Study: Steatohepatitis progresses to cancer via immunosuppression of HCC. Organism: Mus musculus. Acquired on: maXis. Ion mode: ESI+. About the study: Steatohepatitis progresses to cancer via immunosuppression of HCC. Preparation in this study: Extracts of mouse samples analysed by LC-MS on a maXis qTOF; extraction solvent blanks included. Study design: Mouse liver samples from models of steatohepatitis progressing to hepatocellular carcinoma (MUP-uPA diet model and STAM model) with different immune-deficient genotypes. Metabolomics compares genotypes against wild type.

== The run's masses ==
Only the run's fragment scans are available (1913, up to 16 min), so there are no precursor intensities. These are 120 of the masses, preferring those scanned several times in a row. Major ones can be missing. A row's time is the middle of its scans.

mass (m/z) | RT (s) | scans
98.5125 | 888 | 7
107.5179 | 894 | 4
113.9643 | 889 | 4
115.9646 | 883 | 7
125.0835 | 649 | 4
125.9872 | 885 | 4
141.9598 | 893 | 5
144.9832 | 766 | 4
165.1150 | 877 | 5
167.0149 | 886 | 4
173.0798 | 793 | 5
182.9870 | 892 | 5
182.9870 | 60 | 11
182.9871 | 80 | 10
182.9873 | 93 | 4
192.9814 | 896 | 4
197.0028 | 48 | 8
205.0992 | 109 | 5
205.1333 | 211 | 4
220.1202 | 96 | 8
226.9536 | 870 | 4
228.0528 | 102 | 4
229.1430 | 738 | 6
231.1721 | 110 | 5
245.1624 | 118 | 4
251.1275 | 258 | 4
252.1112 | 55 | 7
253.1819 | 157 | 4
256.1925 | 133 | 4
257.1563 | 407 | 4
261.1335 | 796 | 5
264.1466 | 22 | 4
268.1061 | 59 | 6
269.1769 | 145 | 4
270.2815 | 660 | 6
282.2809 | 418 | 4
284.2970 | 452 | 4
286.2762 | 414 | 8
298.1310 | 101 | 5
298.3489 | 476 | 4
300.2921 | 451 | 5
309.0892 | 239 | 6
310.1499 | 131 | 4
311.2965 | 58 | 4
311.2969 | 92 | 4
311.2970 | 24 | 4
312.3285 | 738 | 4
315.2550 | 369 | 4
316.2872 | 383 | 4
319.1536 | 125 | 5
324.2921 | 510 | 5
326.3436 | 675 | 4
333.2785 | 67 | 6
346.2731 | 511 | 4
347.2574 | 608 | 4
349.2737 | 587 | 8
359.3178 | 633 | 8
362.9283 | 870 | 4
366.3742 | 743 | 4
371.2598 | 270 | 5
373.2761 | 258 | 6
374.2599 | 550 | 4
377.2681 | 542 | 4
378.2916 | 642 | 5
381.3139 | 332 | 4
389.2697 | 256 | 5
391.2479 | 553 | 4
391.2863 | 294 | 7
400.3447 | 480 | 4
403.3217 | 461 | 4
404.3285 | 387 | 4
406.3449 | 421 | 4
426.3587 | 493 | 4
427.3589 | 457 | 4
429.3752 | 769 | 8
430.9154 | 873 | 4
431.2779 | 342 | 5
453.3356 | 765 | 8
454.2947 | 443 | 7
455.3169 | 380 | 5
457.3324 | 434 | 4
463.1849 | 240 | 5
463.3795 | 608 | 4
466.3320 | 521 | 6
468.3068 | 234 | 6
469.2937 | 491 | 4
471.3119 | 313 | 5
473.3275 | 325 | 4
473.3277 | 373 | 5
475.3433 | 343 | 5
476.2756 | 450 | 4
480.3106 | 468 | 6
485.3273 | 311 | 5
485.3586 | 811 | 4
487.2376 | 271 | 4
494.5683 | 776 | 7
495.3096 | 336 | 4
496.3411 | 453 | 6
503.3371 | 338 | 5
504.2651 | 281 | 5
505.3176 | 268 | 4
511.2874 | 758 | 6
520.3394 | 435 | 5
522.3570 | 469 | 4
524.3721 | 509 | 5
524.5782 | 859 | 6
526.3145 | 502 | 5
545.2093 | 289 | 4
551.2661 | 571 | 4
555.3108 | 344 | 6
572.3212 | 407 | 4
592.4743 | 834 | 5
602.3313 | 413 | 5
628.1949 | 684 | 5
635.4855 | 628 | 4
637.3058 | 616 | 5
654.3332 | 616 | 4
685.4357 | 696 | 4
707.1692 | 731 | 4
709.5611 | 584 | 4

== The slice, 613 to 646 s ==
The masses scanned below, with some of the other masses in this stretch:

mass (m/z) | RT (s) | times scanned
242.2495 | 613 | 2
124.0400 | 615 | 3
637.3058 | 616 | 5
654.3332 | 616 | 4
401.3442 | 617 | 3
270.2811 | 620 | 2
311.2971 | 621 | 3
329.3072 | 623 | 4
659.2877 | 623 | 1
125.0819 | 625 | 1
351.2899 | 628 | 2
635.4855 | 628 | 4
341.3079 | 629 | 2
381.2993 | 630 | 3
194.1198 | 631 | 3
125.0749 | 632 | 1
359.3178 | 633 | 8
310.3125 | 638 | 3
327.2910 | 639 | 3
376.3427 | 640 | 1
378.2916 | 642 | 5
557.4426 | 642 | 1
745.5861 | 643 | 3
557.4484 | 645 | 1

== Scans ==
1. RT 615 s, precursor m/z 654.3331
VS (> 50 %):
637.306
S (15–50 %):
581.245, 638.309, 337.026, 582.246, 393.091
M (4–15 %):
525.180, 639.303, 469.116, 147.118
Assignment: Best ion formula, uncertain: C33H54NO8P2+. The call may need more than this one scan.
Candidates for C33H50O8P2 [M+NH4]+, with the chance of each:
CC(C)(C)c1ccc(OP2(=O)OCC3(CO2)COP(=O)(Oc2ccc(C(C)(C)C)cc2C(C)(C)C)OC3)c(C(C)(C)C)c1, p=30%
none of these, p=70%
Assigned peaks:
147.118 C11H15+
469.116 C21H27O8P2+ loss of C12H27N
525.180 C25H35O8P2+ loss of C8H19N
581.245 C29H43O8P2+ loss of C4H11N
637.306 C33H51O8P2+ loss of NH3

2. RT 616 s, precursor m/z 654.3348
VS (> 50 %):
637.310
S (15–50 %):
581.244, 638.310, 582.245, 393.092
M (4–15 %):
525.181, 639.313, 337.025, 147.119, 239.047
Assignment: Precursor loses NH3 to 637.310. Tentative formulas, best first: C33H53NO10P+, score 0.16. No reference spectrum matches.

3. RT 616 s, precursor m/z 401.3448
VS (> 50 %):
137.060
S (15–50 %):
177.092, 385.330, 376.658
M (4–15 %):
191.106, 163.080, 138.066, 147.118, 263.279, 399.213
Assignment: Best ion formula, uncertain: C27H45O2+. This scan alone may not settle the call.
Candidates for C27H44O2 [M+H]+, with the chance of each:
2,8-dimethyl-2-(4,8,12-trimethyltridecyl)chromen-6-ol, Cc1cc(O)cc2c1OC(C)(CCCC(C)CCCC(C)CCCC(C)C)C=C2, p=6%
CC(=CCCC(C)CCCC1(C)CCc2cc(O)cc(C)c2O1)CCCC(C)C, p=3%
CC(C)=CCCC(C)CCCC(C)CCCC1(C)CCc2cc(O)cc(C)c2O1, p=3%
none of these, p=88%
Assigned peaks:
137.060 C8H9O2+
147.118 C11H15+
177.092 C11H13O2+
191.106 C12H15O2+

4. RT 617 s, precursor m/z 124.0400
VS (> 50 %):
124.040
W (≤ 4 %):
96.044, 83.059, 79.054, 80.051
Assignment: Best ion formula, uncertain: C6H6NO2+.

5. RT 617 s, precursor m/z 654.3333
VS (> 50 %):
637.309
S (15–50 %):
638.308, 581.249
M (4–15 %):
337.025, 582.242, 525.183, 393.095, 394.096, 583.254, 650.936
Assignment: Best ion formula, uncertain: C33H54NO8P2+. The call may need more than this one scan.
Candidates for C33H50O8P2 [M+NH4]+, with the chance of each:
CC(C)(C)c1ccc(OP2(=O)OCC3(CO2)COP(=O)(Oc2ccc(C(C)(C)C)cc2C(C)(C)C)OC3)c(C(C)(C)C)c1, p=34%
none of these, p=66%
Assigned peaks:
394.096 C18H22NO5P2+
525.183 C25H35O8P2+ loss of C8H19N
582.242 C28H42NO8P2+ loss of C5H12
637.309 C33H51O8P2+ loss of NH3

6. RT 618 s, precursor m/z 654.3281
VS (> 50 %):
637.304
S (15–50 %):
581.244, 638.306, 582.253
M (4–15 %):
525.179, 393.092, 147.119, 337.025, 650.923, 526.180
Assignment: Precursor loses NH3 to 637.304. Tentative formulas, best first: C42H44N3O4+, score 0.19; C39H48ClF3NO2+, score 0.14; C38H48F3NO3P+, score 0.10. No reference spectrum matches.

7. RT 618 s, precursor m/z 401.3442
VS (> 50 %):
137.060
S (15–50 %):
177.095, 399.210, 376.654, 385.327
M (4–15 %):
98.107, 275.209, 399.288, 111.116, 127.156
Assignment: The ion is C27H45O2+. This scan alone may not settle the call. Much of the strong signal is not assigned to this ion.

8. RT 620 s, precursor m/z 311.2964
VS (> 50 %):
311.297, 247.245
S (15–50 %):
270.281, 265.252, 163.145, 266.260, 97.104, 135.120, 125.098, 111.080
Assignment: Best ion formula, uncertain: C20H39O2+. Much of the strong signal is not assigned to this ion.

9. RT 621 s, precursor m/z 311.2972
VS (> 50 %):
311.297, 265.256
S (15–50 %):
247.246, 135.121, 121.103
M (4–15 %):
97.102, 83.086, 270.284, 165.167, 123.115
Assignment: The ion is C20H39O2+. This scan alone may not settle the call. Much of the strong signal is not assigned to this ion.

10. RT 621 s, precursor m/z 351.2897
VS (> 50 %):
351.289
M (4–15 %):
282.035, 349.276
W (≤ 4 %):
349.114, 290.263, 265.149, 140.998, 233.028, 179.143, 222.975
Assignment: Best ion formula, uncertain: C20H40NaO3+. This ion alone may not settle the call.

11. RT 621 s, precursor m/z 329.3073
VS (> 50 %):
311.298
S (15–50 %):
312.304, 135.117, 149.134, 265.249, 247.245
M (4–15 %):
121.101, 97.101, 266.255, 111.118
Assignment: C20H41O3+; most likely C20H40O3 as [M+H]+. No structure assigned.

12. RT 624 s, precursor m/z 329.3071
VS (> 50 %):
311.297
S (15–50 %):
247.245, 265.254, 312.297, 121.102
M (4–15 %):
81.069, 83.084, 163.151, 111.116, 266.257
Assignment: C20H41O3+; most likely C20H40O3 as [M+H]+. No structure assigned.
Candidates for C20H40O3 [M+H]+, with the chance of each:
ethyl 12-hydroxyoctadecanoate, CCCCCCC(O)CCCCCCCCCCC(=O)OCC, p=9%
ethyl 10-hydroxyoctadecanoate, CCCCCCCCC(O)CCCCCCCCC(=O)OCC, p=7%
ethyl 9-hydroxyoctadecanoate, CCCCCCCCCC(O)CCCCCCCC(=O)OCC, p=6%
none of these, p=78%
Assigned peaks:
81.069 C6H9+
83.084 C6H11+
111.116 C8H15+
121.102 C9H13+
265.254 C18H33O+
311.297 C20H39O2+ loss of H2O

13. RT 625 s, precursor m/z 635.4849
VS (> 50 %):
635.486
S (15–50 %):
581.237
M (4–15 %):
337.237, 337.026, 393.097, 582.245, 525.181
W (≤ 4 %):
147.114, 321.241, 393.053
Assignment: Best ion formula, uncertain: C36H68NaO7+. This scan alone may not settle the call.

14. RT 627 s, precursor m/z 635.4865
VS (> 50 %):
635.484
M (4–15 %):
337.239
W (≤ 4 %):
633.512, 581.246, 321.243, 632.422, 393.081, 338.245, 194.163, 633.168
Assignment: Best ion formula, uncertain: C36H68NaO7+. This scan alone may not settle the call.

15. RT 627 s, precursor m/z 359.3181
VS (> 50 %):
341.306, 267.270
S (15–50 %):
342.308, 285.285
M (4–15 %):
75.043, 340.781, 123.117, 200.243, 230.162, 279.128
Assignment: C21H43O4+; most likely C21H42O4 as [M+H]+. No structure assigned.
Assigned peaks:
75.043 C3H7O2+
123.117 C9H15+
267.270 C18H35O+ loss of C3H8O3
341.306 C21H41O3+ loss of H2O

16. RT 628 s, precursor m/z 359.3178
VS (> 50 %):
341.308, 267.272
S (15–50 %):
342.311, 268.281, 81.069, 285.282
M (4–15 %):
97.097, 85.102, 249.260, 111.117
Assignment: Tentatively the lipid MG 18:0 (C21H42O4, [M+H]+).

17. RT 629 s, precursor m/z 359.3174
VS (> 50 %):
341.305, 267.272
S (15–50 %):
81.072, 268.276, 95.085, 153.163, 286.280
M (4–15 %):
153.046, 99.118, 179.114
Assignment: Tentatively the lipid MG 18:0 (C21H42O4, [M+H]+).

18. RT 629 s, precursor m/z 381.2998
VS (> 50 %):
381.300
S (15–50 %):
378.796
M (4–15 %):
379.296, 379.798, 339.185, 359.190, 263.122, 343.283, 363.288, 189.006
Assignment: Comes out with scan 16, and together they fit one molecule, C21H42O4, as [M+H]+ there and [M+Na]+ here. So this ion is probably C21H42NaO4+.

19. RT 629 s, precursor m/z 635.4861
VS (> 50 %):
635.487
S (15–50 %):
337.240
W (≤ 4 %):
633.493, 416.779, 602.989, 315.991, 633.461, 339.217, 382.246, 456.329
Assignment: Best ion formula, uncertain: C36H68NaO7+. This scan alone may not settle the call.

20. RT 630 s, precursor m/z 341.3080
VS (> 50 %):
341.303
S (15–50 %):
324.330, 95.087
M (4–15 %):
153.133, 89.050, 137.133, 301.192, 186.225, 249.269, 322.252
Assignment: Best ion formula, uncertain: C21H41O3+. This scan alone may not settle the call.

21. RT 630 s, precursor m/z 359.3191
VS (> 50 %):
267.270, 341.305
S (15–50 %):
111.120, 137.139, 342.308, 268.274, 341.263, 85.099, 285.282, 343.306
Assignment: Best ion formula, uncertain: C21H43O4+.

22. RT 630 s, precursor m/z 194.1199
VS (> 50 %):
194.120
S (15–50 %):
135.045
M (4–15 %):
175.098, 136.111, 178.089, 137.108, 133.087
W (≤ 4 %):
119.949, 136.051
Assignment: Precursor loses C3H9N to 135.045. Formula: undetermined. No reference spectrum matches.

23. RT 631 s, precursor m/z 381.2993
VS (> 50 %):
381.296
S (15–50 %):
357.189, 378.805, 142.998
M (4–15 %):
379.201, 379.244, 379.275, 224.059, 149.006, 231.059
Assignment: Appears at about the same time as scan 16, and together they fit one molecule, C21H42O4, as [M+H]+ there and [M+Na]+ here. That would make the ion C21H42NaO4+.

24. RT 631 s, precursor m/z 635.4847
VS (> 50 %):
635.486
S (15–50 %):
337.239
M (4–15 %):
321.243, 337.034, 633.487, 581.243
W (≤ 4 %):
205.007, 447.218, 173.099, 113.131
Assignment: Best ion formula, uncertain: C36H68NaO7+. This scan alone may not settle the call.

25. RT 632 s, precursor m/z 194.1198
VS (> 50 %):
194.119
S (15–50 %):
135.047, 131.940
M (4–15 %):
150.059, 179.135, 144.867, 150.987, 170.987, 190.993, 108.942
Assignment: The ion is C11H16NO2+. This scan alone may not settle the call.

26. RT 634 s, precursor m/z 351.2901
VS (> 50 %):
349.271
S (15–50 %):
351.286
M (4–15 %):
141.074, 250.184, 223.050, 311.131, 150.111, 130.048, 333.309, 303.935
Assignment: This mass peaks at the same time as that of scan 11, and the two masses fit one molecule, C20H40O3, as [M+H]+ there and [M+Na]+ here. So this ion is probably C20H40NaO3+.

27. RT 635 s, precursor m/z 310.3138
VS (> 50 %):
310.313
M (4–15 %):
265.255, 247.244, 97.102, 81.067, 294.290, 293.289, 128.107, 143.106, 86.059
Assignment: The ion is C20H40NO+. This scan alone may not settle the call.

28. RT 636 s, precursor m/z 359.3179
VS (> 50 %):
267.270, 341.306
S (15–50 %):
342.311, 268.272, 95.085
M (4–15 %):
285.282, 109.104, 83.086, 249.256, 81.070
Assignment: Probably MG 18:0, C21H42O4, as [M+H]+.
Assigned peaks:
81.070 C6H9+
83.086 C6H11+
95.085 C7H11+
249.256 C18H33+
267.270 C18H35O+ loss of C3H8O3
341.306 C21H41O3+ loss of H2O

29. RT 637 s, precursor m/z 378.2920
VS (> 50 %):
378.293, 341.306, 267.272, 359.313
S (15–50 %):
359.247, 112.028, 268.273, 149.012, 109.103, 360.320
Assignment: By mass alone: 109.103 C8H13+. Formula: undetermined. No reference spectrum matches.

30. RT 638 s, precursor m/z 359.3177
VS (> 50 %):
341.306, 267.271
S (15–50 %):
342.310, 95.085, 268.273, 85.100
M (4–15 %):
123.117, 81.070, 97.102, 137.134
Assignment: Probably MG 18:0, C21H42O4, as [M+H]+.
Assigned peaks:
81.070 C6H9+
85.100 C6H13+
95.085 C7H11+
97.102 C7H13+
123.117 C9H15+
341.306 C21H41O3+ loss of H2O

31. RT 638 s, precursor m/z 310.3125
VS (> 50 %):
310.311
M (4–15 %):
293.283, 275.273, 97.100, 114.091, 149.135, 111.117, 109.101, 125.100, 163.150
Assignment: Tentatively the lipid FA 20:1 amide (C20H39NO, [M+H]+).
Assigned peaks:
97.100 C7H13+
109.101 C8H13+
111.117 C8H15+ loss of C12H25NO
114.091 C6H12NO+ loss of C14H28
275.273 C20H35+ loss of H2O + NH3
293.283 C20H37O+ loss of NH3
310.311 C20H40NO+ (precursor)

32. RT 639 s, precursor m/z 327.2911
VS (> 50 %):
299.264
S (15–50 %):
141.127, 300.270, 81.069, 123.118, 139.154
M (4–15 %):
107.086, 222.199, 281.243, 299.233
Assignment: Best ion formula, uncertain: C20H39O3+. This scan alone may not settle the call. Much of the strong signal is not assigned to this ion.

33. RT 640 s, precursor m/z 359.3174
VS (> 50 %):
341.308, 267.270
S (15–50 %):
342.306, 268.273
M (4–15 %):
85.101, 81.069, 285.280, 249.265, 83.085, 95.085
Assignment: The ion is C21H43O4+.
Assigned peaks:
81.069 C6H9+
83.085 C6H11+
85.101 C6H13+
95.085 C7H11+
267.270 C18H35O+ loss of C3H8O3
285.280 C18H37O2+ loss of C3H6O2
341.308 C21H41O3+ loss of H2O

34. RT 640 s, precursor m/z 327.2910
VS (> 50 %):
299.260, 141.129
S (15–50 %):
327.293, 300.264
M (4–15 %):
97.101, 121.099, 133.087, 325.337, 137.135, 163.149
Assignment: Best ion formula, uncertain: C20H39O3+. This scan alone may not settle the call.
Assigned peaks:
97.101 C7H13+
141.129 C9H17O+ loss of C11H22O2
163.149 C12H19+
299.260 C18H35O3+ loss of C2H4
327.293 C20H39O3+ (precursor)

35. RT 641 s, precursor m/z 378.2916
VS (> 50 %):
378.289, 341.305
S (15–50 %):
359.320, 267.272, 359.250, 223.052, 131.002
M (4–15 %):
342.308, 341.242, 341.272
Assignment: Formula: undetermined. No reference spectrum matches.

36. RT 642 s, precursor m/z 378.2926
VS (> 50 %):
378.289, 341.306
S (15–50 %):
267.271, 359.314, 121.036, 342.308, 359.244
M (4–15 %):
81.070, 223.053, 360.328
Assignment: Formula: undetermined. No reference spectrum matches.

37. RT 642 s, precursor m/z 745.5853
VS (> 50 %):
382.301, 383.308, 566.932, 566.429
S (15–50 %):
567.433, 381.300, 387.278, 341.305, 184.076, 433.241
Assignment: Best ion formula, uncertain: C41H82N2O7P+. This scan alone may not settle the call.
Assigned peaks:
184.076 C12H10NO+
433.241 C20H38N2O6P+

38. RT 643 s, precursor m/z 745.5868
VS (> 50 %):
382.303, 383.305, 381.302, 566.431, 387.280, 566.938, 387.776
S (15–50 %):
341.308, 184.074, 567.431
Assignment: Best ion formula, uncertain: C41H82N2O7P+. This scan alone may not settle the call.

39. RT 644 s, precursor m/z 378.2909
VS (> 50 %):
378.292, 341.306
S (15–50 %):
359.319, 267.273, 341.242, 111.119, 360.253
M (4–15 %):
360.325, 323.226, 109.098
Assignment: Formula: undetermined. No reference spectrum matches.

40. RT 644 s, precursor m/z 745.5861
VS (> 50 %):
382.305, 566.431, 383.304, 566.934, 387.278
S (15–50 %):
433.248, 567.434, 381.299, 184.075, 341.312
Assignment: Best ion formula, uncertain: C41H82N2O7P+. This scan alone may not settle the call.
Assigned peaks:
184.075 C12H10NO+
382.305 C19H45NO4P+
433.248 C20H38N2O6P+

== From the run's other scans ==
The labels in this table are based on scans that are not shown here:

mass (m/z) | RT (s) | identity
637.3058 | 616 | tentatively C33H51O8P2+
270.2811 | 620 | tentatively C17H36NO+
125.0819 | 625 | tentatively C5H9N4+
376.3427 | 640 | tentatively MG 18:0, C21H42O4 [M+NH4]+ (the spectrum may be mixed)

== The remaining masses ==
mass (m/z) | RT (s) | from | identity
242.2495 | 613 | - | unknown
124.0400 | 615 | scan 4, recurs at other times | tentatively C6H6NO2+ (perhaps background, or a peak's tail)
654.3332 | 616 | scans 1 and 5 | tentatively C33H54NO8P2+
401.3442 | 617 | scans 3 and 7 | tentatively C27H45O2+
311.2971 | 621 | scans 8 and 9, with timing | probably [M+H-H2O]+ of the molecule that gives 329.3072 (C20H40O3)
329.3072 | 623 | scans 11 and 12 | probably C20H40O3 [M+H]+
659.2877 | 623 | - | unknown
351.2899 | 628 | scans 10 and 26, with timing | probably [M+Na]+ of the molecule that gives 329.3072 (C20H40O3)
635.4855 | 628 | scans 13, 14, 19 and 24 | tentatively C36H68NaO7+
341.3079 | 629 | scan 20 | tentatively C21H41O3+
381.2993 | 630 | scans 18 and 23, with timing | probably [M+Na]+ of the molecule that gives 359.3178 (likely MG 18:0)
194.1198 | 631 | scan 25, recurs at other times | probably C11H16NO2+ (perhaps background, or a peak's tail)
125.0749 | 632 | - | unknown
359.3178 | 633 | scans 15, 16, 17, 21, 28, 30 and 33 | likely MG 18:0, C21H42O4 [M+H]+
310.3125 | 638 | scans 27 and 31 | tentatively FA 20:1 amide, C20H39NO [M+H]+
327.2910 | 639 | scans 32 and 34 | tentatively C20H39O3+ (the spectrum may be mixed)
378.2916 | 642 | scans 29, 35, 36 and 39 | unknown
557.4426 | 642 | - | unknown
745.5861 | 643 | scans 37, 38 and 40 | tentatively C41H82N2O7P+
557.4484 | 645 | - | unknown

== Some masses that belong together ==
- At 623 s, 3 masses probably come from one molecule, C20H40O3: 329.3072 [M+H]+, 351.2899 [M+Na]+ and 311.2971 [M+H-H2O]+.
- At 633 s, 2 masses probably come from one molecule, likely MG 18:0 (C21H42O4): 359.3178 [M+H]+ and 381.2993 [M+Na]+.